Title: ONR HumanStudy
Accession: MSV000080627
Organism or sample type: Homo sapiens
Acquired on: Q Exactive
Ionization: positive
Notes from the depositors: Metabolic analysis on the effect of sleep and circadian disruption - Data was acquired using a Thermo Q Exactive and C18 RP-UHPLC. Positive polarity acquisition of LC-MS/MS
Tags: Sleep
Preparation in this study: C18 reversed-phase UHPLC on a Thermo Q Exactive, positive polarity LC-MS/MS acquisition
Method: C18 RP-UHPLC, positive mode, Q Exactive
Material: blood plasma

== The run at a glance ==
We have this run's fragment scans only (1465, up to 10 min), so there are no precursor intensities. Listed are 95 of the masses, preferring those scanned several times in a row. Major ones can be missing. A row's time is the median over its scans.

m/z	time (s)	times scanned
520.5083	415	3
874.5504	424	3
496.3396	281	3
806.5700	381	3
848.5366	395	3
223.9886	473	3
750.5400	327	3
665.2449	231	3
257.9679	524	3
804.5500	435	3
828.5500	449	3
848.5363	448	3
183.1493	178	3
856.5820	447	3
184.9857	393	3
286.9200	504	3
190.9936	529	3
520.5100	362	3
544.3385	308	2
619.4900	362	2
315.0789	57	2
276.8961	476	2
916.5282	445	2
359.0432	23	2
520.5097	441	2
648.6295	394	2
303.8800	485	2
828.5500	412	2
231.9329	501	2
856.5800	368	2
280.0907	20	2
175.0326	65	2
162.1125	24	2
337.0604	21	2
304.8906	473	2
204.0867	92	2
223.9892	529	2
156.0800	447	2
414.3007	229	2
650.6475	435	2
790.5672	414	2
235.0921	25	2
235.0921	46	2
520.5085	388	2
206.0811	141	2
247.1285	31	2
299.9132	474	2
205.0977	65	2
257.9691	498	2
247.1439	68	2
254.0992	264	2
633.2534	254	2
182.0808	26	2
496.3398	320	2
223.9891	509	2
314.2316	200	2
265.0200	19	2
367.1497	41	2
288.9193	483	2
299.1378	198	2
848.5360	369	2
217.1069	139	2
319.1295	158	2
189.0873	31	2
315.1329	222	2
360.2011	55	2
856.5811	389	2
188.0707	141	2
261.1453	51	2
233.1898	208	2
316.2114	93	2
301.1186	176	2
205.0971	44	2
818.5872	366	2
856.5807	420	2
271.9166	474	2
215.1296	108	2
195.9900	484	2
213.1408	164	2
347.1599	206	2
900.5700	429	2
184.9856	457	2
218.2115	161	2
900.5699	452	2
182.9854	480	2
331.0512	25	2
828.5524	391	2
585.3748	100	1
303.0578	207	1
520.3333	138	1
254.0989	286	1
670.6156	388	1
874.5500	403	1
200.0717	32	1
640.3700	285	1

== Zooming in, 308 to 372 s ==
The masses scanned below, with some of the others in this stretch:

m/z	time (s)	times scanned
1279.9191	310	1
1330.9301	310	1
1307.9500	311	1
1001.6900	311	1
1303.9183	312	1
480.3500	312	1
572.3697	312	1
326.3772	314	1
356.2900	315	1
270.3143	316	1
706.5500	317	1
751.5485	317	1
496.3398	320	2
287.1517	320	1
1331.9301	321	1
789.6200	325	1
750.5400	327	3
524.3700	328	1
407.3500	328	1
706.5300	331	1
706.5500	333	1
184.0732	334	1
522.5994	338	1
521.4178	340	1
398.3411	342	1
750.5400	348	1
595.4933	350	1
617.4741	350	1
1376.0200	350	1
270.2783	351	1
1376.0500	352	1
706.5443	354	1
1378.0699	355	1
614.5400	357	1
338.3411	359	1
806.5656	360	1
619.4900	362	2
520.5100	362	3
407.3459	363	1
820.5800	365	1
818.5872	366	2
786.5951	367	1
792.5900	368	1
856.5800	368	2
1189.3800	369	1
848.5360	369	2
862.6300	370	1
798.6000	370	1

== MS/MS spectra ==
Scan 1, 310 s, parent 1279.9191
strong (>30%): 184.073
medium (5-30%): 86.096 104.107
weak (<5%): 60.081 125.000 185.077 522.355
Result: By mass alone: 104.107 C5H14NO+, 86.096 C5H12N+. No formula scored well. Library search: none.

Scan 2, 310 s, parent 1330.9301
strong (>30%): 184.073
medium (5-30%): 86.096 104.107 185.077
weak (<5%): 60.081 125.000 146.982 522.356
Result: By mass alone: 104.107 C5H14NO+, 86.096 C5H12N+. No formula scored well. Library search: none.

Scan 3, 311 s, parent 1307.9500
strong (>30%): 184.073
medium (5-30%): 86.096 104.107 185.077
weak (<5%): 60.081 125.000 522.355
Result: By mass alone: 104.107 C5H14NO+, 86.096 C5H12N+. No formula scored well. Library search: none.

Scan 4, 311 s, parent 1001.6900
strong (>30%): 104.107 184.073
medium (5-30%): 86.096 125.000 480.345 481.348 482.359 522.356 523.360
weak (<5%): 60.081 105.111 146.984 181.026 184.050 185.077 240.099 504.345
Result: By mass alone: 104.107 C5H14NO+, 86.096 C5H12N+. No formula scored well. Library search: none.

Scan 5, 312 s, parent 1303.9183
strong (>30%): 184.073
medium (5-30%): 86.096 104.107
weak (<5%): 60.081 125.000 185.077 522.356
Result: By mass alone: 104.107 C5H14NO+, 86.096 C5H12N+. No formula scored well. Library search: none.

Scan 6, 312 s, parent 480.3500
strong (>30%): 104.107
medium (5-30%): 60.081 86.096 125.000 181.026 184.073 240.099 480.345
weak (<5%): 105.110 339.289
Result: By mass alone: 104.107 C5H14NO+, 86.096 C5H12N+, 60.081 C3H10N+. No formula scored well. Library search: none.

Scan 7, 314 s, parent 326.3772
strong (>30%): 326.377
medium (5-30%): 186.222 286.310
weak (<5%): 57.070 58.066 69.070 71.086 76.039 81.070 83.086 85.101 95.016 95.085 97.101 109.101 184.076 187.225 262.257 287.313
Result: By mass alone: 109.101 C8H13+, 97.101 C7H13+, 95.085 C7H11+, 85.101 C6H13+, 83.086 C6H11+, 81.070 C6H9+, 76.039 C2H6NO2+, 71.086 C5H11+, 69.070 C5H9+, 58.066 C3H8N+, 57.070 C4H9+. No formula scored well. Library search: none.

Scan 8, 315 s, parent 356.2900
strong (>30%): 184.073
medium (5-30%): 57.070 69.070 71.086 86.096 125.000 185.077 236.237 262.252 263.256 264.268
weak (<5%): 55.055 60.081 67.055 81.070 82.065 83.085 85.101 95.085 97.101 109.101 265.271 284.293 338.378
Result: By mass alone: 86.096 C5H12N+, 71.086 C5H11+, 69.070 C5H9+, 57.070 C4H9+. No formula scored well. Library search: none.

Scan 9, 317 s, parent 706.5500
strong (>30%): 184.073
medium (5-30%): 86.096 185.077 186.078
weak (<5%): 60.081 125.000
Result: By mass alone: 86.096 C5H12N+. Candidate ion formulas, none certain: C37H77N3O7P+ 0.14. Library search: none.

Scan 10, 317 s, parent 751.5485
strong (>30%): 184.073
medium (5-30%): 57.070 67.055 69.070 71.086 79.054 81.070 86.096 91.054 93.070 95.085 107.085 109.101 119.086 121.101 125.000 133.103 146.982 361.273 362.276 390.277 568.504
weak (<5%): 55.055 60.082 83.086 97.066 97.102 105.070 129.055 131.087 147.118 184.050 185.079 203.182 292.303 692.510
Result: By mass alone: 121.101 C9H13+, 119.086 C9H11+, 109.101 C8H13+, 107.085 C8H11+, 95.085 C7H11+, 93.070 C7H9+, 91.054 C7H7+, 86.096 C5H12N+, 81.070 C6H9+, 79.054 C6H7+, 71.086 C5H11+, 69.070 C5H9+, 67.055 C5H7+, 57.070 C4H9+. No formula scored well. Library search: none.

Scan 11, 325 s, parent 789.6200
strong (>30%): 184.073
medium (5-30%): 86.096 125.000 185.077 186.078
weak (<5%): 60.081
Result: Ion formula probably C44H87NO8P+. The selected precursor is its M+1 isotope peak.

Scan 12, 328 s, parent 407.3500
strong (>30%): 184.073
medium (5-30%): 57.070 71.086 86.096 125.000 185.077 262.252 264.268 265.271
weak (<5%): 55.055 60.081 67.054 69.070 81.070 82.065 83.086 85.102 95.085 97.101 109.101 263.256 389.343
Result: By mass alone: 86.096 C5H12N+, 71.086 C5H11+, 57.070 C4H9+. No formula scored well. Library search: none.

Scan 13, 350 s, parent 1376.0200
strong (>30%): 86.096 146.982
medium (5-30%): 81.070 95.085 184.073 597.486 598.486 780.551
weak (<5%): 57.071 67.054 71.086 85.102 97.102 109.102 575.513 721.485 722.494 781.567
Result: By mass alone: 95.085 C7H11+, 86.096 C5H12N+, 81.070 C6H9+. No formula scored well. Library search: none.

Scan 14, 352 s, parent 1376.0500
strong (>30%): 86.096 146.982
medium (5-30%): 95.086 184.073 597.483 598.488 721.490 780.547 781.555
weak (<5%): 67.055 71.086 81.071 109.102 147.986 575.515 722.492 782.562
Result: By mass alone: 95.086 C7H11+, 86.096 C5H12N+. No formula scored well. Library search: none.

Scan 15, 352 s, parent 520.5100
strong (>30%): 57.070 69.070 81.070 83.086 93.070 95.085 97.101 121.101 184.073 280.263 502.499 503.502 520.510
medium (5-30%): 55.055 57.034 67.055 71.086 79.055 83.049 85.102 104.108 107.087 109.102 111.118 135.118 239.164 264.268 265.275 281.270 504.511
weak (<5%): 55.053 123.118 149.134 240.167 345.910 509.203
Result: Losses from the precursor: H2O to 502.499. By mass alone: 121.101 C9H13+, 104.108 C5H14NO+, 97.101 C7H13+, 95.085 C7H11+, 93.070 C7H9+, 85.102 C6H13+, 83.086 C6H11+, 83.049 C5H7O+, 81.070 C6H9+, 79.055 C6H7+, 71.086 C5H11+, 69.070 C5H9+, 67.055 C5H7+, 57.070 C4H9+, 57.034 C3H5O+, 55.055 C4H7+. No formula scored well. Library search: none.

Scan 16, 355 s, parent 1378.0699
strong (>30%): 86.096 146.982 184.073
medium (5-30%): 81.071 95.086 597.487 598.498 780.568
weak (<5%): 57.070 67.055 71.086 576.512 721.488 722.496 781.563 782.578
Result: By mass alone: 95.086 C7H11+, 86.096 C5H12N+, 81.071 C6H9+. No formula scored well. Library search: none.

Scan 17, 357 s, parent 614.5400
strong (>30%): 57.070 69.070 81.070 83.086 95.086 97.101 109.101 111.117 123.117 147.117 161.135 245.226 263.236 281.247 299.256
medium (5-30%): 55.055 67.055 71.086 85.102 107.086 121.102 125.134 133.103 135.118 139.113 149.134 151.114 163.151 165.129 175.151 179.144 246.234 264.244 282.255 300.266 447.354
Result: Tentatively the lipid FA 36:2;O4 (C36H68O6, [M+NH4]+).
Peak formulas, by exact mass:
- m/z 55.055 C4H7+
- m/z 57.070 C4H9+
- m/z 67.055 C5H7+
- m/z 69.070 C5H9+
- m/z 71.086 C5H11+
- m/z 81.070 C6H9+
- m/z 83.086 C6H11+
- m/z 85.102 C6H13+
- m/z 95.086 C7H11+
- m/z 97.101 C7H13+
- m/z 107.086 C8H11+
- m/z 109.101 C8H13+
- m/z 111.117 C8H15+
- m/z 123.117 C9H15+
- m/z 147.117 C11H15+
- m/z 179.144 C12H19O+
- m/z 245.226 C18H29+
- m/z 246.234 C18H30+•
- m/z 263.236 C18H31O+
- m/z 281.247 C18H33O2+
- m/z 299.256 C18H35O3+

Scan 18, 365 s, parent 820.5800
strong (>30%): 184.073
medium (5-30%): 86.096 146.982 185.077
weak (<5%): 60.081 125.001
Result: Ion formula probably C45H84NNaO8P+. Likely class: Glycerophospholipids. Another ion of the same compound would help confirm this.
Peak formulas, by exact mass:
- m/z 86.096 C5H12N+
- m/z 146.982 C2H5NaO4P+

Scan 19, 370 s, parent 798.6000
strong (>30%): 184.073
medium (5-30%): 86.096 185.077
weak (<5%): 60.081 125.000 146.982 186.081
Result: Ion formula probably C45H85NO8P+.
Peak formulas, by exact mass:
- m/z 86.096 C5H12N+
- m/z 125.000 C2H6O4P+
- m/z 184.073 C5H15NO4P+

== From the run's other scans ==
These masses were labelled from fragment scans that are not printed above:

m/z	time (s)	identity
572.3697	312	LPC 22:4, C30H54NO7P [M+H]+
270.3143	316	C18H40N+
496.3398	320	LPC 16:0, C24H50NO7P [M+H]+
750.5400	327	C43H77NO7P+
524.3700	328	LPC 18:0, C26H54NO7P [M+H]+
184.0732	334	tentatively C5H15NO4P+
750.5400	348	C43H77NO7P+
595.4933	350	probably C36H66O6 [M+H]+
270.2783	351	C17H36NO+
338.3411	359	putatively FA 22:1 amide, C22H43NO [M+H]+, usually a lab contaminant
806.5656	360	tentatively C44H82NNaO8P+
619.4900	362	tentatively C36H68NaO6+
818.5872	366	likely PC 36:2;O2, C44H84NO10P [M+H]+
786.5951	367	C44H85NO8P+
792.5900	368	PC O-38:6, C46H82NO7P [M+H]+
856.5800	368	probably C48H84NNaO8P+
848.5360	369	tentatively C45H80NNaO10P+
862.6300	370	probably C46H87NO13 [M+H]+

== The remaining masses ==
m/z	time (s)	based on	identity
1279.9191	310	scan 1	unlabelled
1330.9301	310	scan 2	unlabelled
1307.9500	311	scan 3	unlabelled
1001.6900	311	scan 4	unlabelled
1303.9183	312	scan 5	unlabelled
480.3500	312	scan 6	unlabelled
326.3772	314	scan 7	unlabelled
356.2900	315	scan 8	unlabelled
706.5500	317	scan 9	unlabelled
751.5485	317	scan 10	unlabelled
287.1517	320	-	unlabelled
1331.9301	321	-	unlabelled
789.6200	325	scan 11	perhaps an isotope peak of C44H87NO8P+
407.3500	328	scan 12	unlabelled
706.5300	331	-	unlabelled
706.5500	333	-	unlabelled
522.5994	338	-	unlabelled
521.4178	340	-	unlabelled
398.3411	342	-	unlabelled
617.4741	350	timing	probably [M+Na]+ of the molecule that gives 595.4933 (C36H66O6)
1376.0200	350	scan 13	unlabelled
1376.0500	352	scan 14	unlabelled
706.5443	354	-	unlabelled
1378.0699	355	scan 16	unlabelled
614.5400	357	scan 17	tentatively FA 36:2;O4, C36H68O6 [M+NH4]+
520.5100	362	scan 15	unlabelled
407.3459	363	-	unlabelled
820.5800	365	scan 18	tentatively C45H84NNaO8P+
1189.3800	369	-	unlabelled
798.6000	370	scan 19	tentatively C45H85NO8P+

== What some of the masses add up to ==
- At 350 s, 2 masses probably come from one molecule, C36H66O6: 595.4933 [M+H]+ and 617.4741 [M+Na]+.